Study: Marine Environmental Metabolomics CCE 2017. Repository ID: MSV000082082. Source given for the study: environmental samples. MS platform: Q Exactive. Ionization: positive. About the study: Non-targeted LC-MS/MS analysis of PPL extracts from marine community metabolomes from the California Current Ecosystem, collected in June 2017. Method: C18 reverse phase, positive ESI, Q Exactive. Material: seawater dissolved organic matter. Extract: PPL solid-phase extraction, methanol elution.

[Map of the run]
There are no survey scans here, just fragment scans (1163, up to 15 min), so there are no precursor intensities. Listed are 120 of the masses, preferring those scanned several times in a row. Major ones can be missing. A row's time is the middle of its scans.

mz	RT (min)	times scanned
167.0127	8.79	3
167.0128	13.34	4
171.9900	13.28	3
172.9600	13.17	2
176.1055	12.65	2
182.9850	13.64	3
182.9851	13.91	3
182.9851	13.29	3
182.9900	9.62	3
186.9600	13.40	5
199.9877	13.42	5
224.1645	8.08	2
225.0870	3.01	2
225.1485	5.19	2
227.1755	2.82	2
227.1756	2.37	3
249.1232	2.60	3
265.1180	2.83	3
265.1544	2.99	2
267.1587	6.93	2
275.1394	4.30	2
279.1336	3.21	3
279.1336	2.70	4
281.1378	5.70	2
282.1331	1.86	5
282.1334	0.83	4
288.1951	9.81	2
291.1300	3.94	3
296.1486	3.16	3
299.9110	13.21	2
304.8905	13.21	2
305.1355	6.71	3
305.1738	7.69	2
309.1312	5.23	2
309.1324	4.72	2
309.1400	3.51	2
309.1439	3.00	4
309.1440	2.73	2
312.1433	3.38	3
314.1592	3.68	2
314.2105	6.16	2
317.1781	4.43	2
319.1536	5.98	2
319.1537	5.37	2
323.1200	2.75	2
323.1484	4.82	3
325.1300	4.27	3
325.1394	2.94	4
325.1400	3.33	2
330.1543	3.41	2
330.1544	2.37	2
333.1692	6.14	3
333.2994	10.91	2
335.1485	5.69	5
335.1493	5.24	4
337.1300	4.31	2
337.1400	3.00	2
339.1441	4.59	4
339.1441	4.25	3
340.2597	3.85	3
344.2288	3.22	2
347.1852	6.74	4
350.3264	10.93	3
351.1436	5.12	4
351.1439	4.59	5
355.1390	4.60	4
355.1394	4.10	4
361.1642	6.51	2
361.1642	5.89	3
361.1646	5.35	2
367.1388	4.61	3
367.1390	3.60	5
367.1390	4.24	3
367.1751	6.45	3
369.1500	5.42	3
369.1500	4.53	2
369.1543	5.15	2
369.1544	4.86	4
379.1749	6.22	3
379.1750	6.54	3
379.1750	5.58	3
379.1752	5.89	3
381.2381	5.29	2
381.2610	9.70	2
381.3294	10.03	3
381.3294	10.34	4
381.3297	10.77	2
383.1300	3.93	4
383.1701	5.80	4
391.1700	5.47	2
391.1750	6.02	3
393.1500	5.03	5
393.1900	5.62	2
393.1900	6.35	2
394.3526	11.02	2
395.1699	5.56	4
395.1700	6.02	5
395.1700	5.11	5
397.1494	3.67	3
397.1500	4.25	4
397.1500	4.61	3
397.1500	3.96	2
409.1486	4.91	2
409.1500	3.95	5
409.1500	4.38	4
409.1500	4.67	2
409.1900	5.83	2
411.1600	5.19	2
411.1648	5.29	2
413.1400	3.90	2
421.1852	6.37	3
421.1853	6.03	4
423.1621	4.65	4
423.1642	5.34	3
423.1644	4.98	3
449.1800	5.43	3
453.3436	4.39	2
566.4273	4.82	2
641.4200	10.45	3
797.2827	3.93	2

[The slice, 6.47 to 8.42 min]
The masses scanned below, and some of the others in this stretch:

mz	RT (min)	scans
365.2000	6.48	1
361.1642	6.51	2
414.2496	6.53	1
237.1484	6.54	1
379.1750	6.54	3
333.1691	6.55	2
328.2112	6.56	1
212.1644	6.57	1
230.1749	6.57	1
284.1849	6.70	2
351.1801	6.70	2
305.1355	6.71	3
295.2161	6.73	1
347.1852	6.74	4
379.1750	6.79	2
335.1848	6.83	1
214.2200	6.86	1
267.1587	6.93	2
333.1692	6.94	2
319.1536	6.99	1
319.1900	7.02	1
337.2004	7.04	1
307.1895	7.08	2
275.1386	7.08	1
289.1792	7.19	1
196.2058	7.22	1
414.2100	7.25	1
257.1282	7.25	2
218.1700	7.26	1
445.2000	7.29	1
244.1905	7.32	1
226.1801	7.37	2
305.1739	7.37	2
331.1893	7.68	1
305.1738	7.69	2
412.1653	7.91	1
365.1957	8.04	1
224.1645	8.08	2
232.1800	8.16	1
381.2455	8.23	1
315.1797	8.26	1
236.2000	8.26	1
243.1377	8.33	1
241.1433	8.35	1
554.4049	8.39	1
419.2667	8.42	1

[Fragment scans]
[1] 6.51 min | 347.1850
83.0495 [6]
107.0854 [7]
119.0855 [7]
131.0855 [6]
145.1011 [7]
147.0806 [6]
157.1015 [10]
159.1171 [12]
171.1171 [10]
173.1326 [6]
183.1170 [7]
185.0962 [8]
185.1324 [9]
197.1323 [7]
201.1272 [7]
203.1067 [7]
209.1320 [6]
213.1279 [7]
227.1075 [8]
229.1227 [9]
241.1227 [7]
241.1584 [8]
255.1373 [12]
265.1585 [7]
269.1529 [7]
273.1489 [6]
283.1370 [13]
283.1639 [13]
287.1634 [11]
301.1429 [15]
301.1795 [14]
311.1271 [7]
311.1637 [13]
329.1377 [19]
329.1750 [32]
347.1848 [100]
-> Composition C20H27O5+; not identified further. Estimated probability 0.99.
Peak formulas, by exact mass:
- m/z 347.1848 C20H27O5+ precursor
- m/z 329.1750 C20H25O4+ (H2O lost)
- m/z 311.1637 C20H23O3+ (2 H2O lost)
- m/z 301.1795 C19H25O3+ (CH2O2 lost)
- m/z 301.1429 C18H21O4+ (C2H6O lost)
- m/z 287.1634 C18H23O3+ (C2H4O2 lost)
- m/z 273.1489 C17H21O3+ (C3H6O2 lost)
- m/z 269.1529 C18H21O2+ (C2H6O3 lost)
- m/z 265.1585 C19H21O+
- m/z 255.1373 C17H19O2+ (C3H8O3 lost)
- m/z 241.1584 C17H21O+
- m/z 241.1227 C16H17O2+
- m/z 229.1227 C15H17O2+
- m/z 227.1075 C15H15O2+
- m/z 213.1279 C15H17O+
- m/z 209.1320 C16H17+
- m/z 203.1067 C13H15O2+
- m/z 201.1272 C14H17O+
- m/z 197.1323 C15H17+
- m/z 185.1324 C14H17+
- m/z 185.0962 C13H13O+
- m/z 183.1170 C14H15+
- m/z 173.1326 C13H17+
- m/z 171.1171 C13H15+
- m/z 159.1171 C12H15+
- m/z 157.1015 C12H13+
- m/z 147.0806 C10H11O+
- m/z 131.0855 C10H11+
- m/z 119.0855 C9H11+
- m/z 107.0854 C8H11+
- m/z 83.0495 C5H7O+

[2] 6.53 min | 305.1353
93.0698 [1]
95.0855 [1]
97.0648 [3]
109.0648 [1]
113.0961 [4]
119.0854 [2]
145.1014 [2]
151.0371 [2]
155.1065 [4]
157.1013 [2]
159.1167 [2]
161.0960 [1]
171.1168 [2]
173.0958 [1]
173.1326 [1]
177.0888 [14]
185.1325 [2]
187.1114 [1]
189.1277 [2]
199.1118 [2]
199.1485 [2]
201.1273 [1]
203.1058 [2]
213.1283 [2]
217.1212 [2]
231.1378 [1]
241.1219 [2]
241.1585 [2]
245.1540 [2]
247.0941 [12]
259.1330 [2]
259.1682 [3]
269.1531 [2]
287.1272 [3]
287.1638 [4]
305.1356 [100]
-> Likely formula C15H22O5 ([M+Na]+, ion C15H22NaO5+). Estimated probability 0.91.
Peak formulas, by exact mass:
- m/z 305.1356 C15H22NaO5+ precursor
- m/z 247.0941 C12H16NaO4+ (C3H6O lost)
- m/z 231.1378 C15H19O2+
- m/z 213.1283 C15H17O+
- m/z 203.1058 C13H15O2+
- m/z 201.1273 C14H17O+
- m/z 199.1118 C14H15O+
- m/z 189.1277 C13H17O+
- m/z 187.1114 C13H15O+
- m/z 185.1325 C14H17+
- m/z 177.0888 C9H14NaO2+
- m/z 173.1326 C13H17+
- m/z 173.0958 C12H13O+
- m/z 171.1168 C13H15+
- m/z 161.0960 C11H13O+
- m/z 159.1167 C12H15+
- m/z 157.1013 C12H13+
- m/z 155.1065 C9H15O2+
- m/z 151.0371 C6H8NaO3+
- m/z 119.0854 C9H11+
- m/z 113.0961 C7H13O+
- m/z 109.0648 C7H9O+
- m/z 97.0648 C6H9O+
- m/z 95.0855 C7H11+
- m/z 93.0698 C7H9+

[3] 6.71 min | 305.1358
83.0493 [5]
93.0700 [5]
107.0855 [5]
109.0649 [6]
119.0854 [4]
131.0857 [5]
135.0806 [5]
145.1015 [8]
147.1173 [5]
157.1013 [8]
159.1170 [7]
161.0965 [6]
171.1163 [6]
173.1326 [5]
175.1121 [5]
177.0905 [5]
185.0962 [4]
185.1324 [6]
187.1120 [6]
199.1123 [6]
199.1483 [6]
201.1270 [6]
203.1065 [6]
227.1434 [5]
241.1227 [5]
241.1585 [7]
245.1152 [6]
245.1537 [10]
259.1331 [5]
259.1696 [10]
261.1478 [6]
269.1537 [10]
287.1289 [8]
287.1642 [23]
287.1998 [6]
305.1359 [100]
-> Likely formula C15H22O5 ([M+Na]+, ion C15H22NaO5+). Estimated probability 0.76.
Peak formulas, by exact mass:
- m/z 305.1359 C15H22NaO5+ precursor
- m/z 245.1152 C13H18NaO3+ (C2H4O2 lost)
- m/z 203.1065 C13H15O2+
- m/z 201.1270 C14H17O+
- m/z 199.1123 C14H15O+
- m/z 187.1120 C13H15O+
- m/z 185.1324 C14H17+
- m/z 185.0962 C13H13O+
- m/z 177.0905 C11H13O2+
- m/z 175.1121 C12H15O+
- m/z 173.1326 C13H17+
- m/z 171.1163 C13H15+
- m/z 161.0965 C11H13O+
- m/z 159.1170 C12H15+
- m/z 157.1013 C12H13+
- m/z 147.1173 C11H15+
- m/z 135.0806 C9H11O+
- m/z 131.0857 C10H11+
- m/z 119.0854 C9H11+
- m/z 109.0649 C7H9O+
- m/z 107.0855 C8H11+
- m/z 93.0700 C7H9+
- m/z 83.0493 C5H7O+

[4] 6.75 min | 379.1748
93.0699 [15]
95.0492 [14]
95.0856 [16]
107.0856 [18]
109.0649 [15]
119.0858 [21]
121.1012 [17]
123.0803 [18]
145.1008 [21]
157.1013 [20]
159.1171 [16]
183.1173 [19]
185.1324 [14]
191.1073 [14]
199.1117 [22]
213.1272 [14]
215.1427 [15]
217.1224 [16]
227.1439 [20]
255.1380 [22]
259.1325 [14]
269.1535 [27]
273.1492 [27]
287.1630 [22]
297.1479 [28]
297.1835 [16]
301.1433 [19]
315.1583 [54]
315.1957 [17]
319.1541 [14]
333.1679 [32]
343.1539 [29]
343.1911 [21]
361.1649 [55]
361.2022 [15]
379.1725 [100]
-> Losses from the precursor: H2O to 361.1649, 2 H2O to 343.1539, CH2O2 + H2O to 315.1583, C6H12O6 to 199.1117. Small ions: 159.1171 C12H15+, 157.1013 C12H13+, 123.0803 C8H11O+, 121.1012 C9H13+, 119.0858 C9H11+, 109.0649 C7H9O+, 107.0856 C8H11+, 95.0856 C7H11+, 95.0492 C6H7O+, 93.0699 C7H9+.

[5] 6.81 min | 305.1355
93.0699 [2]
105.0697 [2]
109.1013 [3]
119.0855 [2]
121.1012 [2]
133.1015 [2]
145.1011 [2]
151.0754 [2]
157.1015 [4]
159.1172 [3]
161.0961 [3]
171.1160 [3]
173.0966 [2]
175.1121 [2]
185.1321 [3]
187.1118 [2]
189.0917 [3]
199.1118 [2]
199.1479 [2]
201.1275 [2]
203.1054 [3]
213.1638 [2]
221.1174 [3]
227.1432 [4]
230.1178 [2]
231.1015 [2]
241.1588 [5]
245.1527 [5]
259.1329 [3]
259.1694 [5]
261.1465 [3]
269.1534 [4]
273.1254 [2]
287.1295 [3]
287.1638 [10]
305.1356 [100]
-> Likely formula C15H22O5 ([M+Na]+, ion C15H22NaO5+). Estimated probability 0.76.
Peak formulas, by exact mass:
- m/z 305.1356 C15H22NaO5+ precursor
- m/z 261.1465 C14H22NaO3+ (CO2 lost)
- m/z 231.1015 C14H15O3+
- m/z 221.1174 C13H17O3+ (C2H5NaO2 lost)
- m/z 201.1275 C14H17O+
- m/z 199.1118 C14H15O+
- m/z 189.0917 C12H13O2+
- m/z 187.1118 C13H15O+
- m/z 185.1321 C14H17+
- m/z 175.1121 C12H15O+
- m/z 173.0966 C12H13O+
- m/z 171.1160 C13H15+
- m/z 161.0961 C11H13O+
- m/z 159.1172 C12H15+
- m/z 157.1015 C12H13+
- m/z 151.0754 C9H11O2+
- m/z 133.1015 C10H13+
- m/z 121.1012 C9H13+
- m/z 119.0855 C9H11+
- m/z 109.1013 C8H13+
- m/z 105.0697 C8H9+
- m/z 93.0699 C7H9+
Chance of each structure for C15H22O5 [M+Na]+:
- 0.15 artemisinin, CC1CCC2C(C)C(=O)OC3OC4(C)CCC1C32OO4
- 0.03 CC1CCC2C(C)C(=O)OC23C2OOC(C)(CCC13)O2
- 0.82 something else

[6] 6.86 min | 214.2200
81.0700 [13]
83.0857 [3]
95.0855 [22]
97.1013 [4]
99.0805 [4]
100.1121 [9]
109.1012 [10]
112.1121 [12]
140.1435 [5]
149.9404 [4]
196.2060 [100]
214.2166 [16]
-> Unassigned.

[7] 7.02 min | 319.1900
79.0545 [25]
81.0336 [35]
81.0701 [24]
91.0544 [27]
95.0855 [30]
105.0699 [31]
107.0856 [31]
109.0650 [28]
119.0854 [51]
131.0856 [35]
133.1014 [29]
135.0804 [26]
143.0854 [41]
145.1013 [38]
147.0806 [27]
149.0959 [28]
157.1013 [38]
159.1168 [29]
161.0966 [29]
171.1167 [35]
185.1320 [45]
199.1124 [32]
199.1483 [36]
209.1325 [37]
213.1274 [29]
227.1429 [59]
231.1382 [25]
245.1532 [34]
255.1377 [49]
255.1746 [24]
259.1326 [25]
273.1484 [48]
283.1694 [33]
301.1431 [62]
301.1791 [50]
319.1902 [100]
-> Composition C19H27O4+; not identified further. Estimated probability 1.00.
Peak formulas, by exact mass:
- m/z 319.1902 C19H27O4+ precursor
- m/z 301.1791 C19H25O3+ (H2O lost)
- m/z 283.1694 C19H23O2+ (2 H2O lost)
- m/z 273.1484 C17H21O3+ (C2H6O lost)
- m/z 259.1326 C16H19O3+ (C3H8O lost)
- m/z 255.1746 C18H23O+ (CH2O2 + H2O lost)
- m/z 255.1377 C17H19O2+
- m/z 245.1532 C16H21O2+ (C3H6O2 lost)
- m/z 231.1382 C15H19O2+ (C4H8O2 lost)
- m/z 227.1429 C16H19O+ (C3H8O3 lost)
- m/z 213.1274 C15H17O+
- m/z 209.1325 C16H17+
- m/z 199.1483 C15H19+
- m/z 199.1124 C14H15O+
- m/z 185.1320 C14H17+
- m/z 171.1167 C13H15+
- m/z 161.0966 C11H13O+
- m/z 159.1168 C12H15+
- m/z 157.1013 C12H13+
- m/z 149.0959 C10H13O+
- m/z 147.0806 C10H11O+
- m/z 143.0854 C11H11+
- m/z 135.0804 C9H11O+
- m/z 133.1014 C10H13+
- m/z 131.0856 C10H11+
- m/z 119.0854 C9H11+
- m/z 109.0650 C7H9O+
- m/z 107.0856 C8H11+
- m/z 105.0699 C8H9+
- m/z 95.0855 C7H11+
- m/z 91.0544 C7H7+
- m/z 81.0701 C6H9+
- m/z 81.0336 C5H5O+
- m/z 79.0545 C6H7+

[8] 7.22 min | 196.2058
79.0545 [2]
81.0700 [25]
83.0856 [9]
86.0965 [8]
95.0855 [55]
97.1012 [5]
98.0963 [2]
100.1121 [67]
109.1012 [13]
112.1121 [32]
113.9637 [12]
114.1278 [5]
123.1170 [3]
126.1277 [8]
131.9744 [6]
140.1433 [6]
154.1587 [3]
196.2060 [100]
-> Likely formula C13H25N ([M+H]+, ion C13H26N+). Estimated probability 0.84.
Peak formulas, by exact mass:
- m/z 196.2060 C13H26N+ precursor
- m/z 154.1587 C10H20N+ (C3H6 lost)
- m/z 140.1433 C9H18N+ (C4H8 lost)
- m/z 126.1277 C8H16N+ (C5H10 lost)
- m/z 123.1170 C9H15+ (C4H11N lost)
- m/z 114.1278 C7H16N+ (C6H10 lost)
- m/z 112.1121 C7H14N+ (C6H12 lost)
- m/z 109.1012 C8H13+ (C5H13N lost)
- m/z 100.1121 C6H14N+ (C7H12 lost)
- m/z 97.1012 C7H13+ (C6H13N lost)
- m/z 95.0855 C7H11+
- m/z 86.0965 C5H12N+
- m/z 83.0856 C6H11+
- m/z 81.0700 C6H9+

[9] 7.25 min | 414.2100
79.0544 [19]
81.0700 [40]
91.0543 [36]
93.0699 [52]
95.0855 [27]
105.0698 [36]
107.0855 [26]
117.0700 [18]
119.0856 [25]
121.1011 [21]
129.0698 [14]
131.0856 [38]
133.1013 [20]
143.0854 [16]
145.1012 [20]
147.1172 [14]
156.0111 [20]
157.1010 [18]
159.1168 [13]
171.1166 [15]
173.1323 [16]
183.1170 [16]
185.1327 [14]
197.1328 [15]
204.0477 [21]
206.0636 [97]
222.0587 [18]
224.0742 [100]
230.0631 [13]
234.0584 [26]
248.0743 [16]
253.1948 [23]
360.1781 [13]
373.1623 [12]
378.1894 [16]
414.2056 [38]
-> Formula candidates: C24H32NO3S+ 0.85. The first would be C24H31NO3S as [M+H]+. Assuming C24H32NO3S+: fragment formulas: 378.1894 C24H28NOS+, 360.1781 C24H26NS+, 253.1948 C19H25+, 248.0743 C13H14NO2S+, 234.0584 C12H12NO2S+, 230.0631 C13H12NOS+, 224.0742 C11H14NO2S+, 222.0587 C11H12NO2S+, 206.0636 C11H12NOS+, 204.0477 C11H10NOS+, 197.1328 C15H17+, 185.1327 C14H17+, 183.1170 C14H15+, 173.1323 C13H17+, 171.1166 C13H15+, 159.1168 C12H15+, 157.1010 C12H13+, 156.0111 C6H6NO2S+, 147.1172 C11H15+, 143.0854 C11H11+, 133.1013 C10H13+, 131.0856 C10H11+, 129.0698 C10H9+, 121.1011 C9H13+, 119.0856 C9H11+, 117.0700 C9H9+, 107.0855 C8H11+, 105.0698 C8H9+, 95.0855 C7H11+, 93.0699 C7H9+, 91.0543 C7H7+, 81.0700 C6H9+, 79.0544 C6H7+. Losses from the precursor: 2 H2O to 378.1894, 3 H2O to 360.1781.

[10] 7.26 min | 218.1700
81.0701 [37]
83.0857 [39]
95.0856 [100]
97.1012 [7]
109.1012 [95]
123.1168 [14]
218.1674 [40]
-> Small ions: 97.1012 C7H13+, 83.0857 C6H11+.

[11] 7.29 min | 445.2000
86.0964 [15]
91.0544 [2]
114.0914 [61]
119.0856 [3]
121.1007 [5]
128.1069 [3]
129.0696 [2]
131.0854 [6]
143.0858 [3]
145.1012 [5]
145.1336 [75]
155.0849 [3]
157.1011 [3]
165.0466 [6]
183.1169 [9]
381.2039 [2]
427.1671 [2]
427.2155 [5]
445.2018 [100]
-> Formula candidates: C20H33N2O7S+ 0.22. Small ions: 145.1336 C7H17N2O+, 131.0854 C10H11+, 121.1007 C9H13+, 114.0914 C6H12NO+, 86.0964 C5H12N+. Often a marker: 86.0964 (leucine or isoleucine immonium); isomers are possible.

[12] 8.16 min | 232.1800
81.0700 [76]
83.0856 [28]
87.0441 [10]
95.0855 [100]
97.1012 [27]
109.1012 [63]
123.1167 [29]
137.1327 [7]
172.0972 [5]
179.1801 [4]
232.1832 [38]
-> Formula candidates: C14H22N3+ 0.37. Small ions: 137.1327 C10H17+, 123.1167 C9H15+, 109.1012 C8H13+, 97.1012 C7H13+, 95.0855 C7H11+, 83.0856 C6H11+, 81.0700 C6H9+.

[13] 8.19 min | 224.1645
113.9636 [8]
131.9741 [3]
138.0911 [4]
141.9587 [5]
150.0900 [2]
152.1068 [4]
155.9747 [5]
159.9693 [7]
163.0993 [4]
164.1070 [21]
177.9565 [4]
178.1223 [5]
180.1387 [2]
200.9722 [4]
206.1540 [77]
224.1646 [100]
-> Likely formula C13H21NO2 ([M+H]+, ion C13H22NO2+). Estimated probability 0.87.
Peak formulas, by exact mass:
- m/z 224.1646 C13H22NO2+ precursor
- m/z 206.1540 C13H20NO+ (H2O lost)
- m/z 178.1223 C11H16NO+ (C2H6O lost)
- m/z 164.1070 C10H14NO+ (C3H8O lost)
- m/z 152.1068 C9H14NO+ (C4H8O lost)
- m/z 138.0911 C8H12NO+ (C5H10O lost)

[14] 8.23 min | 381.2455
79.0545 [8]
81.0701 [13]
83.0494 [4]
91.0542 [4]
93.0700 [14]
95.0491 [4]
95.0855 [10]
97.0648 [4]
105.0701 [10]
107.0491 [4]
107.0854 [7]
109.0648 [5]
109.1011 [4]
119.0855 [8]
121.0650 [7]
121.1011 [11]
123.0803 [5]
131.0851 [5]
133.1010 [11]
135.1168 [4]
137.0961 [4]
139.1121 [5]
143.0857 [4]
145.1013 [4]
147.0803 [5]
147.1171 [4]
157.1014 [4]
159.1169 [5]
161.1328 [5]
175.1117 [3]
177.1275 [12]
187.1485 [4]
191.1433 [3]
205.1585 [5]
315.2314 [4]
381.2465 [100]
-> Formula candidates: C22H37O3S+ 0.57. Assuming C22H37O3S+: peaks explained: 315.2314 C21H31O2+, 205.1585 C14H21O+, 191.1433 C13H19O+, 187.1485 C14H19+, 177.1275 C12H17O+, 175.1117 C12H15O+, 161.1328 C12H17+, 159.1169 C12H15+, 157.1014 C12H13+, 147.1171 C11H15+, 147.0803 C10H11O+, 143.0857 C11H11+, 139.1121 C9H15O+, 137.0961 C9H13O+, 135.1168 C10H15+, 133.1010 C10H13+, 131.0851 C10H11+, 123.0803 C8H11O+, 121.1011 C9H13+, 121.0650 C8H9O+, 119.0855 C9H11+, 109.1011 C8H13+, 109.0648 C7H9O+, 107.0854 C8H11+, 107.0491 C7H7O+, 105.0701 C8H9+, 97.0648 C6H9O+, 95.0855 C7H11+, 95.0491 C6H7O+, 93.0700 C7H9+, 91.0542 C7H7+, 83.0494 C5H7O+, 81.0701 C6H9+, 79.0545 C6H7+.

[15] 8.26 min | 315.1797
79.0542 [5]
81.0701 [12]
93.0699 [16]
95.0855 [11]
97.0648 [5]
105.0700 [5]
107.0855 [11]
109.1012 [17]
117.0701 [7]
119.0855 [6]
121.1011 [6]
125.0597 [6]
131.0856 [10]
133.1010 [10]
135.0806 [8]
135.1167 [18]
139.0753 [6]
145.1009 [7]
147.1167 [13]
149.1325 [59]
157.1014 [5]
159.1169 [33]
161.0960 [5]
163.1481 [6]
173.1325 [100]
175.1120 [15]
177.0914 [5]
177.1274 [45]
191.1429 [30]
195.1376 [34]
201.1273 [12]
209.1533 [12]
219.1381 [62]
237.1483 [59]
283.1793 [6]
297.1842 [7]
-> Likely formula C16H26O6 ([M+H]+, ion C16H27O6+). Estimated probability 0.92.
Peak formulas, by exact mass:
- m/z 237.1483 C14H21O3+ (C2H6O3 lost)
- m/z 219.1381 C14H19O2+
- m/z 209.1533 C13H21O2+
- m/z 201.1273 C14H17O+
- m/z 195.1376 C12H19O2+
- m/z 191.1429 C13H19O+
- m/z 177.1274 C12H17O+
- m/z 173.1325 C13H17+
- m/z 163.1481 C12H19+
- m/z 161.0960 C11H13O+
- m/z 159.1169 C12H15+
- m/z 157.1014 C12H13+
- m/z 149.1325 C11H17+
- m/z 147.1167 C11H15+
- m/z 139.0753 C8H11O2+
- m/z 135.1167 C10H15+
- m/z 135.0806 C9H11O+
- m/z 133.1010 C10H13+
- m/z 131.0856 C10H11+
- m/z 125.0597 C7H9O2+
- m/z 121.1011 C9H13+
- m/z 119.0855 C9H11+
- m/z 117.0701 C9H9+
- m/z 109.1012 C8H13+
- m/z 107.0855 C8H11+
- m/z 105.0700 C8H9+
- m/z 97.0648 C6H9O+
- m/z 95.0855 C7H11+
- m/z 93.0699 C7H9+
- m/z 81.0701 C6H9+
- m/z 79.0542 C6H7+

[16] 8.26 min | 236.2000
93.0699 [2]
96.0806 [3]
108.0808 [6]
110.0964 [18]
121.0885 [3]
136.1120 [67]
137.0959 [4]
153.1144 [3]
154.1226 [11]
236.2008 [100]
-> Likely formula C15H25NO ([M+H]+, ion C15H26NO+). Estimated probability 0.74.
Peak formulas, by exact mass:
- m/z 236.2008 C15H26NO+ precursor
- m/z 154.1226 C9H16NO+ (C6H10 lost)
- m/z 137.0959 C9H13O+ (C6H13N lost)
- m/z 136.1120 C9H14N+
- m/z 110.0964 C7H12N+
- m/z 108.0808 C7H10N+
- m/z 96.0806 C6H10N+

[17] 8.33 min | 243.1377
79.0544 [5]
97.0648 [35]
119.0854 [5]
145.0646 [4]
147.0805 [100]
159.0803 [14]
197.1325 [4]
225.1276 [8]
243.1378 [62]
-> Composition C16H19O2+; not identified further. Estimated probability 0.99.
Peak formulas, by exact mass:
- m/z 243.1378 C16H19O2+ precursor
- m/z 225.1276 C16H17O+ (H2O lost)
- m/z 197.1325 C15H17+ (CH2O2 lost)
- m/z 159.0803 C11H11O+ (C5H8O lost)
- m/z 147.0805 C10H11O+ (C6H8O lost)
- m/z 145.0646 C10H9O+ (C6H10O lost)
- m/z 119.0854 C9H11+
- m/z 97.0648 C6H9O+
- m/z 79.0544 C6H7+

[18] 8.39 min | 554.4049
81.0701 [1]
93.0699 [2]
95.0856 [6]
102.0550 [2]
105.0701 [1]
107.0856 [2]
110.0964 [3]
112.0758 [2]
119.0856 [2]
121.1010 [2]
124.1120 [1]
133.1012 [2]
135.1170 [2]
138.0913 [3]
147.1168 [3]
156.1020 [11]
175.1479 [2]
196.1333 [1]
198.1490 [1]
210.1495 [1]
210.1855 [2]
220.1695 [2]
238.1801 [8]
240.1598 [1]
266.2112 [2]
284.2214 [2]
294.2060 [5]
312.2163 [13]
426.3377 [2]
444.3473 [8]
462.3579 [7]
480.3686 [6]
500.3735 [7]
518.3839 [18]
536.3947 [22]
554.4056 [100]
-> Composition C31H56NO7+; not identified further. Estimated probability 0.91.
Peak formulas, by exact mass:
- m/z 554.4056 C31H56NO7+ precursor
- m/z 536.3947 C31H54NO6+ (H2O lost)
- m/z 518.3839 C31H52NO5+ (2 H2O lost)
- m/z 500.3735 C31H50NO4+ (3 H2O lost)
- m/z 480.3686 C28H50NO5+ (C3H6O2 lost)
- m/z 462.3579 C28H48NO4+ (C3H8O3 lost)
- m/z 444.3473 C28H46NO3+
- m/z 426.3377 C28H44NO2+
- m/z 312.2163 C17H30NO4+
- m/z 294.2060 C17H28NO3+
- m/z 284.2214 C16H30NO3+
- m/z 266.2112 C16H28NO2+
- m/z 240.1598 C13H22NO3+
- m/z 238.1801 C14H24NO2+
- m/z 220.1695 C14H22NO+
- m/z 210.1855 C13H24NO+
- m/z 210.1495 C12H20NO2+
- m/z 198.1490 C11H20NO2+
- m/z 196.1333 C11H18NO2+
- m/z 175.1479 C13H19+
- m/z 156.1020 C8H14NO2+
- m/z 147.1168 C11H15+
- m/z 138.0913 C8H12NO+
- m/z 135.1170 C10H15+
- m/z 133.1012 C10H13+
- m/z 124.1120 C8H14N+
- m/z 121.1010 C9H13+
- m/z 119.0856 C9H11+
- m/z 112.0758 C6H10NO+
- m/z 110.0964 C7H12N+
- m/z 107.0856 C8H11+
- m/z 105.0701 C8H9+
- m/z 102.0550 C4H8NO2+
- m/z 95.0856 C7H11+
- m/z 93.0699 C7H9+
- m/z 81.0701 C6H9+

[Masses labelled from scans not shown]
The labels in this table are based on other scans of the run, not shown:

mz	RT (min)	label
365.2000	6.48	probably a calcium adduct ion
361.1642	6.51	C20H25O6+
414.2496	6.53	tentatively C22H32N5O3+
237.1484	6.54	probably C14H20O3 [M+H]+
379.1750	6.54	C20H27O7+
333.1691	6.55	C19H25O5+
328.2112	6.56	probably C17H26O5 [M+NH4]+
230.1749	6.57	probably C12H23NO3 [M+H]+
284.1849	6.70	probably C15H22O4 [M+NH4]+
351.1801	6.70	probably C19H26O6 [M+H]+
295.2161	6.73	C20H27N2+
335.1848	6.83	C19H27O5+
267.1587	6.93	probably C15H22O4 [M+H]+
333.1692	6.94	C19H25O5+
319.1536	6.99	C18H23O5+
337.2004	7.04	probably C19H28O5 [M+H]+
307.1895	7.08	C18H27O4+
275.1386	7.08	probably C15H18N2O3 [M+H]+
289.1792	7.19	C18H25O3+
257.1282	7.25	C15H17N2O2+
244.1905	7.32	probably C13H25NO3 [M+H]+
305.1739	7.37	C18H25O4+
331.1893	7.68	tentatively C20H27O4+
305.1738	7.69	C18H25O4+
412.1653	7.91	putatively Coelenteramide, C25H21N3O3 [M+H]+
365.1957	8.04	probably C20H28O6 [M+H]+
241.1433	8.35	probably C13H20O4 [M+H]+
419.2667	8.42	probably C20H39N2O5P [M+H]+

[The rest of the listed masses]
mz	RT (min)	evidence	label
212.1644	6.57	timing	probably [M+H-H2O]+ of the molecule that gives 230.1749 (C12H23NO3)
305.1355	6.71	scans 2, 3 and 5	probably C15H22O5 [M+Na]+
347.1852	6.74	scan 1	C20H27O5+
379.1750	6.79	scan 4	unassigned
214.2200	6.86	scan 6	unassigned
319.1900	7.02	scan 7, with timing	probably [M+H-H2O]+ of the molecule that gives 337.2004 (C19H28O5)
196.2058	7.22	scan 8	probably C13H25N [M+H]+
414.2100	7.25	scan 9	unassigned
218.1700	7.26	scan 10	unassigned
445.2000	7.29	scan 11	unassigned
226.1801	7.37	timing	probably [M+H-H2O]+ of the molecule that gives 244.1905 (C13H25NO3)
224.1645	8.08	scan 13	probably C13H21NO2 [M+H]+
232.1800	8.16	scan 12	unassigned
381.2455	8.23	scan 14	unassigned
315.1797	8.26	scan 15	probably C16H26O6 [M+H]+
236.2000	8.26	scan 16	probably C15H25NO [M+H]+
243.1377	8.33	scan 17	C16H19O2+
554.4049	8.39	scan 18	C31H56NO7+

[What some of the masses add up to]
- At 6.57 min, 2 masses probably come from one molecule, C12H23NO3: 230.1749 [M+H]+ and 212.1644 [M+H-H2O]+.
- At 7.04 min, 2 masses probably come from one molecule, C19H28O5: 337.2004 [M+H]+ and 319.1900 [M+H-H2O]+.
- At 7.32 min, 2 masses probably come from one molecule, C13H25NO3: 244.1905 [M+H]+ and 226.1801 [M+H-H2O]+.